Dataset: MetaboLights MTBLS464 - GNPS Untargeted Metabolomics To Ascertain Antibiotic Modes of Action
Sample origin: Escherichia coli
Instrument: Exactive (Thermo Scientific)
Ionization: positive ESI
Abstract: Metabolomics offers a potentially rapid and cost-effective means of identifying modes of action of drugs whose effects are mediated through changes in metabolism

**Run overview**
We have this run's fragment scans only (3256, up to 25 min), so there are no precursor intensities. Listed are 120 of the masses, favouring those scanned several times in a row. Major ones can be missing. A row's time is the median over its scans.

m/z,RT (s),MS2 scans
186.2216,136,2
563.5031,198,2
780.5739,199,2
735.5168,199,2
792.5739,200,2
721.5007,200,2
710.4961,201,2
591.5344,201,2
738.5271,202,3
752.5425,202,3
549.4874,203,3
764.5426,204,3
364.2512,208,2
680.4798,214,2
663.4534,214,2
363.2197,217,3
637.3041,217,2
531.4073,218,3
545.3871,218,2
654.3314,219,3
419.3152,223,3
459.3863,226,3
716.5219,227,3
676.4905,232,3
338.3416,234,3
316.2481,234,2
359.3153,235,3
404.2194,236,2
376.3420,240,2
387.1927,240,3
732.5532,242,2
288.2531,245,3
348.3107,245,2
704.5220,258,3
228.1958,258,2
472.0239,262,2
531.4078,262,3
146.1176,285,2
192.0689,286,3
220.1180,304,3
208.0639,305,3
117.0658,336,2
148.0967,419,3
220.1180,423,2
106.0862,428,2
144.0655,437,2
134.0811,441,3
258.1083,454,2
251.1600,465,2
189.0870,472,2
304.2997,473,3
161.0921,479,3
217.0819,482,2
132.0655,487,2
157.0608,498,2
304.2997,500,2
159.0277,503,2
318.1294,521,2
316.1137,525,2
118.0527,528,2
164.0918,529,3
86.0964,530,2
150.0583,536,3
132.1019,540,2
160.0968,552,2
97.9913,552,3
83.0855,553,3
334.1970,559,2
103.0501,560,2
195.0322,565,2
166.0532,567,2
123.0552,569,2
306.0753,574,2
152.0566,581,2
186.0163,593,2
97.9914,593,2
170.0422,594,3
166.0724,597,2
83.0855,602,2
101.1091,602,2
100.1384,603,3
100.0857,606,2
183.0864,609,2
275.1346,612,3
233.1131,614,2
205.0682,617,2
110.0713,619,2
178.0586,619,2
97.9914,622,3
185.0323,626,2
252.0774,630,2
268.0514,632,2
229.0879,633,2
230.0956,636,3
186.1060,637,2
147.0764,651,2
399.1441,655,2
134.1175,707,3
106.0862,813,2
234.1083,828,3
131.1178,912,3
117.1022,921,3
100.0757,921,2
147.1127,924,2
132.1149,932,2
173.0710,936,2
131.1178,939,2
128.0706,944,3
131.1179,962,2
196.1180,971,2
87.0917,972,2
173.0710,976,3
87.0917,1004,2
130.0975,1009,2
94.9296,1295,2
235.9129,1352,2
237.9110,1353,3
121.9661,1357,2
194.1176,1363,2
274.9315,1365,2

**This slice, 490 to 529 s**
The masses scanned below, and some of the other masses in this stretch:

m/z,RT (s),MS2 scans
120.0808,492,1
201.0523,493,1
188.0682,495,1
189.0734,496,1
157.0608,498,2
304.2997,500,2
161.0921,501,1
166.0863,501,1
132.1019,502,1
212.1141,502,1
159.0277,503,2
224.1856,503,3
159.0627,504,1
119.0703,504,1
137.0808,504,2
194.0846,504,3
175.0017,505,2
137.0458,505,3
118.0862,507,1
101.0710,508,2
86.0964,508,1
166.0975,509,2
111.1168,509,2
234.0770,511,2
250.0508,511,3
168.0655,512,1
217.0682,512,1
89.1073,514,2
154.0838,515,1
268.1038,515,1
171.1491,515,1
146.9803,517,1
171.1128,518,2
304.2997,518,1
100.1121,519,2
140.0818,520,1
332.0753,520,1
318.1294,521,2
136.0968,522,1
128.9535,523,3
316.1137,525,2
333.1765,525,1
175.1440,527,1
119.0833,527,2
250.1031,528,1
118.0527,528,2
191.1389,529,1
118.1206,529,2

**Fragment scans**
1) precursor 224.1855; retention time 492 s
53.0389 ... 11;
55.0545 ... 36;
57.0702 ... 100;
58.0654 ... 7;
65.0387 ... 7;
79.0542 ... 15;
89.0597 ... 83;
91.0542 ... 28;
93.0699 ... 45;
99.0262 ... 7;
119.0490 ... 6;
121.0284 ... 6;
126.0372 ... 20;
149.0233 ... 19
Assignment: C10H22O4, seen as [M+NH4]+; assigned to Triethylene glycol monobutyl ether, CCCCOCCOCCOCCO. Likely class: Organooxygen compounds.
Candidates for C10H22O4 [M+NH4]+, with the chance of each: Triethylene glycol monobutyl ether, CCCCOCCOCCOCCO (96%); none of these (4%)
Annotated peaks: 53.0389 C4H5+; 55.0545 C4H7+; 57.0702 C4H9+ (*CCCC); 65.0387 C5H5+; 79.0542 C6H7+; 89.0597 C4H9O2+ (*CCOCCO); 91.0542 C7H7+; 93.0699 C7H9+

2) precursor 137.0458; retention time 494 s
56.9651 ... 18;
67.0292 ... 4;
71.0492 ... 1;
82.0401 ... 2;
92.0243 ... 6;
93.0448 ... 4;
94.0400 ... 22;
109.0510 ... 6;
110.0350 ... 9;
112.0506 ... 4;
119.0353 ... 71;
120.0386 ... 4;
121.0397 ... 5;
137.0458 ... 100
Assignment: Ion C5H5N4O+, likely [M+H]+ of C5H4N4O; structure open.
Candidates for C5H4N4O [M+H]+, with the chance of each: Allopurinol, Oc1ncnc2n[nH]cc12 (17%); Hypoxanthine, Oc1ncnc2nc[nH]c12 (11%); 3,4-dihydroimidazo[4,5-b]pyrazin-5-one, O=c1cnc2nc[nH]c2[nH]1 (9%); 2-Hydroxypurine, O=c1ncc2[nH]cnc2[nH]1 (8%); 3-hydroxyimidazo[4,5-b]pyrazine, On1cnc2nccnc21 (3%); none of these (52%)
Annotated peaks: 67.0292 C3H3N2+ (loss of C2H2N2O); 92.0243 C4H2N3+ (loss of CH3NO); 94.0400 C4H4N3+ (loss of HNCO); 109.0510 C4H5N4+ (loss of CO); 110.0350 C4H4N3O+ (loss of HCN); 119.0353 C5H3N4+ (loss of H2O); 137.0458 C5H5N4O+ precursor

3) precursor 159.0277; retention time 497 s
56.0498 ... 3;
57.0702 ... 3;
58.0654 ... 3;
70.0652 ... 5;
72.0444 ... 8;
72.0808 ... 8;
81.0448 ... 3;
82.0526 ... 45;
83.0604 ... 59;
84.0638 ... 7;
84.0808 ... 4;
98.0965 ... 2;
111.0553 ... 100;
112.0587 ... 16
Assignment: Comes out with scan 2, and together they fit one molecule, C5H4N4O, as [M+H]+ there and [M+Na]+ here. That would make the ion C5H4N4NaO+.

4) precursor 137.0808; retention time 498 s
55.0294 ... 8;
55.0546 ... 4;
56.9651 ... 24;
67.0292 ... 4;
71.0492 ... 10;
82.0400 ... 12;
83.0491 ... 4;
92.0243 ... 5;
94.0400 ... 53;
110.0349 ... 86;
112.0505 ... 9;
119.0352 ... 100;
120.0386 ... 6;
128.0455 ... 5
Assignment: Tentative composition C5H13O4+.

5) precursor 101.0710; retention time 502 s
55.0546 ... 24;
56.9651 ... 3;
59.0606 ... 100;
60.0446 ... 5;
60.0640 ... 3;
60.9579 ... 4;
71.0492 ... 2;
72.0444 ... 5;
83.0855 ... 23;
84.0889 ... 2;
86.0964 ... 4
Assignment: Ion C4H9N2O+, likely [M+H]+ of C4H8N2O; structure open.
Candidates for C4H8N2O [M+H]+, with the chance of each: CC(=O)N(C)C=N (in silico) (20%); none of these (80%)
Annotated peaks: 59.0606 C2H7N2+ (loss of C2H2O); 60.0446 C2H6NO+ (loss of C2H3N); 72.0444 C3H6NO+ (loss of CH3N)

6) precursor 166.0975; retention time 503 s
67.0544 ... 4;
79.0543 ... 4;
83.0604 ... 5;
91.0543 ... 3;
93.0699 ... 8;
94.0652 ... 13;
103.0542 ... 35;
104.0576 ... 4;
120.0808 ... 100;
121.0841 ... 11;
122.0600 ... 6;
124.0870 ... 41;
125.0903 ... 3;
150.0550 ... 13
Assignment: Ion C8H12N3O+, likely [M+H]+ of C8H11N3O; structure open.

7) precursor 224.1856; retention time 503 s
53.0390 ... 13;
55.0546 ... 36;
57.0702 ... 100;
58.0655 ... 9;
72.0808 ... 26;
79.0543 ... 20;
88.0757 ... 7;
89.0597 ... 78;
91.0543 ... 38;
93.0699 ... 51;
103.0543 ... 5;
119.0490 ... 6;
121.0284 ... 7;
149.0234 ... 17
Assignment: The ion is C10H26NO4+.
Annotated peaks: 53.0390 C4H5+; 55.0546 C4H7+; 57.0702 C4H9+; 79.0543 C6H7+; 89.0597 C4H9O2+; 91.0543 C7H7+; 93.0699 C7H9+

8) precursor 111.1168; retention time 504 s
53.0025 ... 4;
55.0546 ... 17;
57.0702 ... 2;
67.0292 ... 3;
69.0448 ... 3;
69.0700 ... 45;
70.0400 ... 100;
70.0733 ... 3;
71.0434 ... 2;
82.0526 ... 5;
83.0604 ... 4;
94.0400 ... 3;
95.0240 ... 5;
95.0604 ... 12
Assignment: The ion is C8H15+. Much of the strong signal is not assigned to this ion.

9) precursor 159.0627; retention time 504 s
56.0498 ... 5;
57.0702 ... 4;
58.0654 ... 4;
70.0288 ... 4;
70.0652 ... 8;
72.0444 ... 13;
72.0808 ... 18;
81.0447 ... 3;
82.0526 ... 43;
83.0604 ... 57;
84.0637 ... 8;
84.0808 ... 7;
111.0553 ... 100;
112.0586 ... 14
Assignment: Tentative composition C5H12NaO4+. Another ion of the same compound would help confirm this. Much of the strong signal is not assigned to this ion.

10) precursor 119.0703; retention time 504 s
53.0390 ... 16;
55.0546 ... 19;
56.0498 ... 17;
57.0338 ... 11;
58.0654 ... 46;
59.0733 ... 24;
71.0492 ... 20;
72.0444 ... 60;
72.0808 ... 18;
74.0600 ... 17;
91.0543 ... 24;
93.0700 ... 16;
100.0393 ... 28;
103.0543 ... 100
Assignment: Ion C5H11O3+, likely [M+H]+ of C5H10O3; structure open. Much of the strong signal is not assigned to this ion.

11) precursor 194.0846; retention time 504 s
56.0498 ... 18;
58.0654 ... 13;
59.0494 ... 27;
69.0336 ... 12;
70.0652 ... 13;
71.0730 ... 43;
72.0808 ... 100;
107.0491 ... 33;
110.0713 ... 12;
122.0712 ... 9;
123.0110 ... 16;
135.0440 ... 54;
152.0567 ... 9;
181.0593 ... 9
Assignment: Tentative composition C7H16NO3S+.
Annotated peaks: 56.0498 C3H6N+ (loss of C4H10O3S); 58.0654 C3H8N+ (loss of C4H8O3S); 59.0494 C3H7O+ (loss of C4H9NO2S); 69.0336 C4H5O+; 70.0652 C4H8N+ (loss of C3H8O3S); 72.0808 C4H10N+ (loss of C3H6O3S); 107.0491 C7H7O+; 123.0110 C3H7O3S+ (loss of C4H9N)

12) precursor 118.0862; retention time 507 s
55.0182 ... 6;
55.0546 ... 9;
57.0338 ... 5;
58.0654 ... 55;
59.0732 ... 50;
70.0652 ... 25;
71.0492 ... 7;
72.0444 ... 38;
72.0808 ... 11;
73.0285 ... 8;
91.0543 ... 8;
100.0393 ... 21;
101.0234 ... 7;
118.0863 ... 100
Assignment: The ion is C5H12NO2+.
Annotated peaks: 55.0182 C3H3O+; 55.0546 C4H7+ (loss of CH5NO2); 57.0338 C3H5O+ (loss of C2H7NO); 71.0492 C4H7O+ (loss of CH5NO); 73.0285 C3H5O2+ (loss of C2H7N); 118.0863 C5H12NO2+ precursor

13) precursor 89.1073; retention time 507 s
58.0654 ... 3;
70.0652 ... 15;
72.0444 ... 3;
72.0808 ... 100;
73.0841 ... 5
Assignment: Ion C4H13N2+, likely [M+H]+ of C4H12N2; structure open.
Candidates for C4H12N2 [M+H]+, with the chance of each: Putrescine, NCCCCN (45%); none of these (55%)
Annotated peaks: 72.0808 C4H10N+ (loss of NH3)

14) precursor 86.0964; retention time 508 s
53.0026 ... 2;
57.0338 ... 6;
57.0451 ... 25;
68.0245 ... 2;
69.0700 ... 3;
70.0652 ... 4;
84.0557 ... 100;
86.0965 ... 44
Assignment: Tentative composition C5H12N+. Much of the strong signal is not assigned to this ion.

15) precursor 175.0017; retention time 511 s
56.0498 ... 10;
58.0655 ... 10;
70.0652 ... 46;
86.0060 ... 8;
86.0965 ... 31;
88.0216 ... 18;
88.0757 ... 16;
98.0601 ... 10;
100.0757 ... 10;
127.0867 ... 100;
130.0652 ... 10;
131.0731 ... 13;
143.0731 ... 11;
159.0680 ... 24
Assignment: This mass peaks at the same time as that of scan 2, and together they fit one molecule, C5H4N4O, as [M+H]+ there and [M+K]+ here. Going by this scan only: Formula: undetermined. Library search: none.

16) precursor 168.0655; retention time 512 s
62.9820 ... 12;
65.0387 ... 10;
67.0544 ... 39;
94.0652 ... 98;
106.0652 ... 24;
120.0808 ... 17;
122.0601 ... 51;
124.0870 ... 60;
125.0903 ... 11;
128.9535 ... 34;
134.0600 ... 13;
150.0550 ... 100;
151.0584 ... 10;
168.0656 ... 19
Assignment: Tentatively Pyridoxal, Cc1ncc(CO)c(C=O)c1O or a related isomer (C8H9NO3, [M+H]+).
Candidates for C8H9NO3 [M+H]+, with the chance of each: Pyridoxal, Cc1ncc(CO)c(C=O)c1O (26%); none of these (74%)
Annotated peaks: 65.0387 C5H5+ (loss of C3H5NO3); 67.0544 C5H7+ (loss of C3H3NO3); 94.0652 C6H8N+ (loss of C2H2O3); 106.0652 C7H8N+ (loss of CH2O3); 122.0601 C7H8NO+ (loss of CH2O2); 150.0550 C8H8NO2+ (loss of H2O); 168.0656 C8H10NO3+ precursor

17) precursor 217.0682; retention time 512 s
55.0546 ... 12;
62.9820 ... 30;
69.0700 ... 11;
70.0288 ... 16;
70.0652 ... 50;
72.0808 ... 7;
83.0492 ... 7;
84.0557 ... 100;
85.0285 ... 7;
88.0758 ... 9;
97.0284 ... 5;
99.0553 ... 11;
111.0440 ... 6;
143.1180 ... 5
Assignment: Fragments with one fitting formula: 99.0553 C4H7N2O+, 84.0557 C3H6N3+, 70.0652 C4H8N+, 70.0288 C3H4NO+, 55.0546 C4H7+. Formula: undetermined. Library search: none.

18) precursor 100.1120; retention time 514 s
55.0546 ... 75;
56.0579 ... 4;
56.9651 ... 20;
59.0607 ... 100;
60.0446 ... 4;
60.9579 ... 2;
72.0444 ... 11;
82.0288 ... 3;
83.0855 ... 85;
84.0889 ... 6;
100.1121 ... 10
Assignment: The ion is C6H14N+.
Annotated peaks: 55.0546 C4H7+ (loss of C2H7N); 83.0855 C6H11+ (loss of NH3); 100.1121 C6H14N+ precursor

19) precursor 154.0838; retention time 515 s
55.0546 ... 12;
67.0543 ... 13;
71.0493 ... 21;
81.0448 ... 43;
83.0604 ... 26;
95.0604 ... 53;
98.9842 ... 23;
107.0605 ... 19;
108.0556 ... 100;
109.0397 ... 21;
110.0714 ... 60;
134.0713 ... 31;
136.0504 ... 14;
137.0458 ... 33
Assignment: Tentative composition C6H13NNaO2+. This spectrum alone may not be enough to confirm it.

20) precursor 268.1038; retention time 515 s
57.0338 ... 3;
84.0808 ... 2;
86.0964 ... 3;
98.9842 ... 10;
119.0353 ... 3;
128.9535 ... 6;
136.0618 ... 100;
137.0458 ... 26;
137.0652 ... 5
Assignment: Formula C10H13N5O4, ion [M+H]+. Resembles Adenosine (Nc1ncnc2c1ncn2C1OC(CO)C(O)C1O) but not peak for peak; possibly an isomer.
Annotated peaks: 57.0338 C3H5O+; 119.0353 C5H3N4+ (loss of C5H11NO4); 136.0618 C5H6N5+ (loss of C5H8O4); 137.0458 C5H5N4O+ (loss of C5H9NO3)

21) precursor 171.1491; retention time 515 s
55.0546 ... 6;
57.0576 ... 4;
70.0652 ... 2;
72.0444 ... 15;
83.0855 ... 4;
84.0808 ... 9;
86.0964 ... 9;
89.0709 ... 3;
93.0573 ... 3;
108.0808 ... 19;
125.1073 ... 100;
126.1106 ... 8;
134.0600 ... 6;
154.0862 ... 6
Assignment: Tentative composition C9H19N2O+. This spectrum alone may not be enough to confirm it.
Annotated peaks: 55.0546 C4H7+ (loss of C5H12N2O); 72.0444 C3H6NO+ (loss of C6H13N); 83.0855 C6H11+ (loss of C3H8N2O); 84.0808 C5H10N+ (loss of C4H9NO); 86.0964 C5H12N+ (loss of C4H7NO); 108.0808 C7H10N+; 125.1073 C7H13N2+ (loss of C2H6O)

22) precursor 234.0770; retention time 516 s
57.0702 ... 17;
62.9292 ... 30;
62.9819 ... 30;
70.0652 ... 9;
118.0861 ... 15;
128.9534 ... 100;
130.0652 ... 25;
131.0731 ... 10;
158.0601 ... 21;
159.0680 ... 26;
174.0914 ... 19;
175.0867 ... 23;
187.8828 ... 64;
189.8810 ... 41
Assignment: The ion is C7H17NNaO4S+. Another ion of the same compound would help confirm this. Much of the strong signal is not assigned to this ion.

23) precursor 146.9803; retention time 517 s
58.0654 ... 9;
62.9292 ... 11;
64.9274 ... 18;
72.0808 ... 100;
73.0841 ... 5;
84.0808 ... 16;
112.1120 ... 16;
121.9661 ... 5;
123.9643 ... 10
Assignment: Formula: undetermined. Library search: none.

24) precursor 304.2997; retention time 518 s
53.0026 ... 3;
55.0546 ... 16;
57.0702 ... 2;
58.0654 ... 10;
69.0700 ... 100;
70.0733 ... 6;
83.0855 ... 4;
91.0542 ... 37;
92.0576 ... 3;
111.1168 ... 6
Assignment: Ion C21H38N+, likely [M]+ of C21H38N; structure open.
Candidates for C21H38N [M]+, with the chance of each: Benzododecinium, CCCCCCCCCCCC[N+](C)(C)Cc1ccccc1 (24%); none of these (76%)
Annotated peaks: 55.0546 C4H7+; 58.0654 C3H8N+; 69.0700 C5H9+; 83.0855 C6H11+; 91.0542 C7H7+; 111.1168 C8H15+ (loss of C13H23N)

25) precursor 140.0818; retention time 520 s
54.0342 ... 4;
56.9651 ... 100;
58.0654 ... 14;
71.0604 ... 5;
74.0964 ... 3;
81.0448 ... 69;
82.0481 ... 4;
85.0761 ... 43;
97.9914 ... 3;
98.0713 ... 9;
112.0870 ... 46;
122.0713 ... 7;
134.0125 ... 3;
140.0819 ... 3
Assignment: Ion C6H10N3O+, likely [M+H]+ of C6H9N3O; structure open.
Annotated peaks: 58.0654 C3H8N+ (loss of C3H2N2O); 71.0604 C3H7N2+ (loss of C3H3NO); 81.0448 C4H5N2+ (loss of C2H5NO); 85.0761 C4H9N2+ (loss of C2HNO); 98.0713 C4H8N3+ (loss of C2H2O); 112.0870 C5H10N3+ (loss of CO); 122.0713 C6H8N3+ (loss of H2O); 140.0819 C6H10N3O+ precursor

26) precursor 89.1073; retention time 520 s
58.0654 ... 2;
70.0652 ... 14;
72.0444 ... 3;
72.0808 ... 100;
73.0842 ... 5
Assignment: Ion C4H13N2+, likely [M+H]+ of C4H12N2; structure open.
Candidates for C4H12N2 [M+H]+, with the chance of each: Putrescine, NCCCCN (45%); none of these (55%)
Annotated peaks: 72.0808 C4H10N+ (loss of NH3)

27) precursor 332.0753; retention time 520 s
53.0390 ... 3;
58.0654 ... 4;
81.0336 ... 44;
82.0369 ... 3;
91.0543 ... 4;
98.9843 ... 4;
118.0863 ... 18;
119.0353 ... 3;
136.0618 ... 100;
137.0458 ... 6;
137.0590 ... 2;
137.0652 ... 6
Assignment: Putatively Deoxyadenosine monophosphate (C10H14N5O6P, [M+H]+): Nc1ncnc2c1ncn2C1CC(O)C(COP(=O)(O)O)O1.
Annotated peaks: 53.0390 C4H5+; 81.0336 C5H5O+; 119.0353 C5H3N4+; 136.0618 C5H6N5+ protonated adenine; 137.0458 C5H5N4O+ (loss of C5H10NO5P)

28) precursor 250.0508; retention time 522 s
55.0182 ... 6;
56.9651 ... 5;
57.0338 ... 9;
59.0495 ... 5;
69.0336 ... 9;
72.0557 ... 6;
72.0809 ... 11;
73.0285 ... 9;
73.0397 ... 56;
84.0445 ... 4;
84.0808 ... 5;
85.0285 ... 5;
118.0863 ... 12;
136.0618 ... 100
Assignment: The ion is C7H17KNO4S+. Another ion of the same compound would help confirm this.

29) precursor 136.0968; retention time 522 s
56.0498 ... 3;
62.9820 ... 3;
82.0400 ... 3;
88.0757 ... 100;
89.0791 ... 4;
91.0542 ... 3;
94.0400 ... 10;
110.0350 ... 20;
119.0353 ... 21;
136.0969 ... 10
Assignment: Ion C5H14NO3+, likely [M+H]+ of C5H13NO3; structure open.
Annotated peaks: 88.0757 C4H10NO+ (loss of CH4O2); 136.0969 C5H14NO3+ precursor

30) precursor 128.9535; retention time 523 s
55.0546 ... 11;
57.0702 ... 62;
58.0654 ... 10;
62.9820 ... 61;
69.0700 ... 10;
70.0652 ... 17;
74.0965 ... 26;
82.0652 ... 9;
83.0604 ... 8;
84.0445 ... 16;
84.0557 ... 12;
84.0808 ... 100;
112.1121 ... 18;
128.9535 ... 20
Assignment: Formula: undetermined. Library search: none.

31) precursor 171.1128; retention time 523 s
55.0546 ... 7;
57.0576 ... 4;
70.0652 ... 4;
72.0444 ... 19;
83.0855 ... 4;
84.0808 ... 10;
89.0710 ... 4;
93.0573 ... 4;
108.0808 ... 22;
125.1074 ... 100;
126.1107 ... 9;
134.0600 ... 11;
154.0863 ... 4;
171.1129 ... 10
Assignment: Ion C8H15N2O2+, likely [M+H]+ of C8H14N2O2; structure open.
Annotated peaks: 55.0546 C4H7+ (loss of C4H8N2O2); 70.0652 C4H8N+ (loss of C4H7NO2); 72.0444 C3H6NO+ (loss of C5H9NO); 83.0855 C6H11+ (loss of C2H4N2O2); 84.0808 C5H10N+ (loss of C3H5NO2); 108.0808 C7H10N+ (loss of CH5NO2); 125.1074 C7H13N2+ (loss of CH2O2); 154.0863 C8H12NO2+ (loss of NH3); 171.1129 C8H15N2O2+ precursor

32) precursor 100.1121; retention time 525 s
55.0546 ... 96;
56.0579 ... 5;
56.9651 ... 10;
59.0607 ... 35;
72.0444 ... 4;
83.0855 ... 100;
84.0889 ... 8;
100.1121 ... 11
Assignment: The ion is C6H14N+. Likely class: Organonitrogen compounds.
Annotated peaks: 55.0546 C4H7+ (loss of C2H7N); 83.0855 C6H11+ (loss of NH3); 100.1121 C6H14N+ precursor

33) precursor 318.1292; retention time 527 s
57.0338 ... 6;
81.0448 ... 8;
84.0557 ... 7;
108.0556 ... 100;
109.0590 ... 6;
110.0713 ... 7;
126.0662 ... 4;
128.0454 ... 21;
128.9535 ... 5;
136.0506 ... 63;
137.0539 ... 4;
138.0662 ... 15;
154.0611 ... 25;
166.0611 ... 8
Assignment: Ion C12H20N3O7+, likely [M+H]+ of C12H19N3O7; structure open.
Annotated peaks: 57.0338 C3H5O+; 81.0448 C4H5N2+; 84.0557 C3H6N3+; 108.0556 C5H6N3+; 110.0713 C5H8N3+; 126.0662 C5H8N3O+ (loss of C7H12O6); 128.0454 C4H6N3O2+ (loss of C8H14O5); 136.0506 C6H6N3O+ (loss of C6H14O6); 138.0662 C6H8N3O+ (loss of C6H12O6); 154.0611 C6H8N3O2+ (loss of C6H12O5); 166.0611 C7H8N3O2+ (loss of C5H12O5)

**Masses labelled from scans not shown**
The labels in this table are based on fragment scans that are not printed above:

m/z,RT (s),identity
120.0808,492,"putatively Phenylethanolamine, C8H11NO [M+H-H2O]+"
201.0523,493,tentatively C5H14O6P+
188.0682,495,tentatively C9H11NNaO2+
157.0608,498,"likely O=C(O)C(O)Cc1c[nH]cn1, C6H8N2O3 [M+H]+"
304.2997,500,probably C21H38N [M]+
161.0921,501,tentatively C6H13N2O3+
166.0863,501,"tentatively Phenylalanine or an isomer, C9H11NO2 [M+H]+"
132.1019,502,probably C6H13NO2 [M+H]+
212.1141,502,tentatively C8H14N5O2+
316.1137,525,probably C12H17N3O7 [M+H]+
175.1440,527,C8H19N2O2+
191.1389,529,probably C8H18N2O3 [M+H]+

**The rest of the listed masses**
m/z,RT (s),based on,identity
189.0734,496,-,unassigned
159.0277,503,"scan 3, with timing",probably [M+Na]+ of the molecule that gives 137.0458 (C5H4N4O)
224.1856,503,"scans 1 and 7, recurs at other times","Triethylene glycol monobutyl ether, C10H22O4 [M+NH4]+, usually a lab contaminant (perhaps background, or a peak's tail)"
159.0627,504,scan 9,tentatively C5H12NaO4+ (the spectrum may be mixed)
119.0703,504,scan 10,probably C5H10O3 [M+H]+ (the spectrum may be mixed)
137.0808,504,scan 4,tentatively C5H13O4+
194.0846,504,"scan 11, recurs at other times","tentatively C7H16NO3S+ (perhaps background, or a peak's tail)"
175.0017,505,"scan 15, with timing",probably [M+K]+ of the molecule that gives 137.0458 (C5H4N4O)
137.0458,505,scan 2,probably C5H4N4O [M+H]+
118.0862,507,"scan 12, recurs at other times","C5H12NO2+ (perhaps background, or a peak's tail)"
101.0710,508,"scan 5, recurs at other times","probably C4H8N2O [M+H]+ (perhaps background, or a peak's tail)"
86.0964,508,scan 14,tentatively C5H12N+ (the spectrum may be mixed)
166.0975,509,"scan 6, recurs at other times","probably C8H11N3O [M+H]+ (perhaps background, or a peak's tail)"
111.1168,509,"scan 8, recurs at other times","probably C8H15+ (the spectrum may be mixed) (perhaps background, or a peak's tail)"
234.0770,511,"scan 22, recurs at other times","probably C7H17NNaO4S+ (the spectrum may be mixed) (perhaps background, or a peak's tail)"
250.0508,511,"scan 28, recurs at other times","probably C7H17KNO4S+ (perhaps background, or a peak's tail)"
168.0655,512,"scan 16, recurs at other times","tentatively Pyridoxal or an isomer, C8H9NO3 [M+H]+ (perhaps background, or a peak's tail)"
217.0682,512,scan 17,unassigned
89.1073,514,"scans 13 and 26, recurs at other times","probably C4H12N2 [M+H]+ (perhaps background, or a peak's tail)"
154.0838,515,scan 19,tentatively C6H13NNaO2+
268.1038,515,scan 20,"tentatively Adenosine or an isomer, C10H13N5O4 [M+H]+"
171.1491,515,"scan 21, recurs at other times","tentatively C9H19N2O+ (perhaps background, or a peak's tail)"
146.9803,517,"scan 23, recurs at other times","unassigned (perhaps background, or a peak's tail)"
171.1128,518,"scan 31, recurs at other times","probably C8H14N2O2 [M+H]+ (perhaps background, or a peak's tail)"
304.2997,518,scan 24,probably C21H38N [M]+
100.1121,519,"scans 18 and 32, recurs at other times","C6H14N+ (perhaps background, or a peak's tail)"
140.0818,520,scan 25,probably C6H9N3O [M+H]+
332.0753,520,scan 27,"putatively Deoxyadenosine monophosphate, C10H14N5O6P [M+H]+"
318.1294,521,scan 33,probably C12H19N3O7 [M+H]+
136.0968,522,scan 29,probably C5H13NO3 [M+H]+
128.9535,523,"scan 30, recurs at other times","unassigned (perhaps background, or a peak's tail)"
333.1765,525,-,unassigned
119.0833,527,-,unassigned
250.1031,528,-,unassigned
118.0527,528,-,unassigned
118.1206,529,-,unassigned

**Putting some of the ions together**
- At 505 s, 3 masses probably come from one molecule, C5H4N4O: 137.0458 [M+H]+, 159.0277 [M+Na]+ and 175.0017 [M+K]+.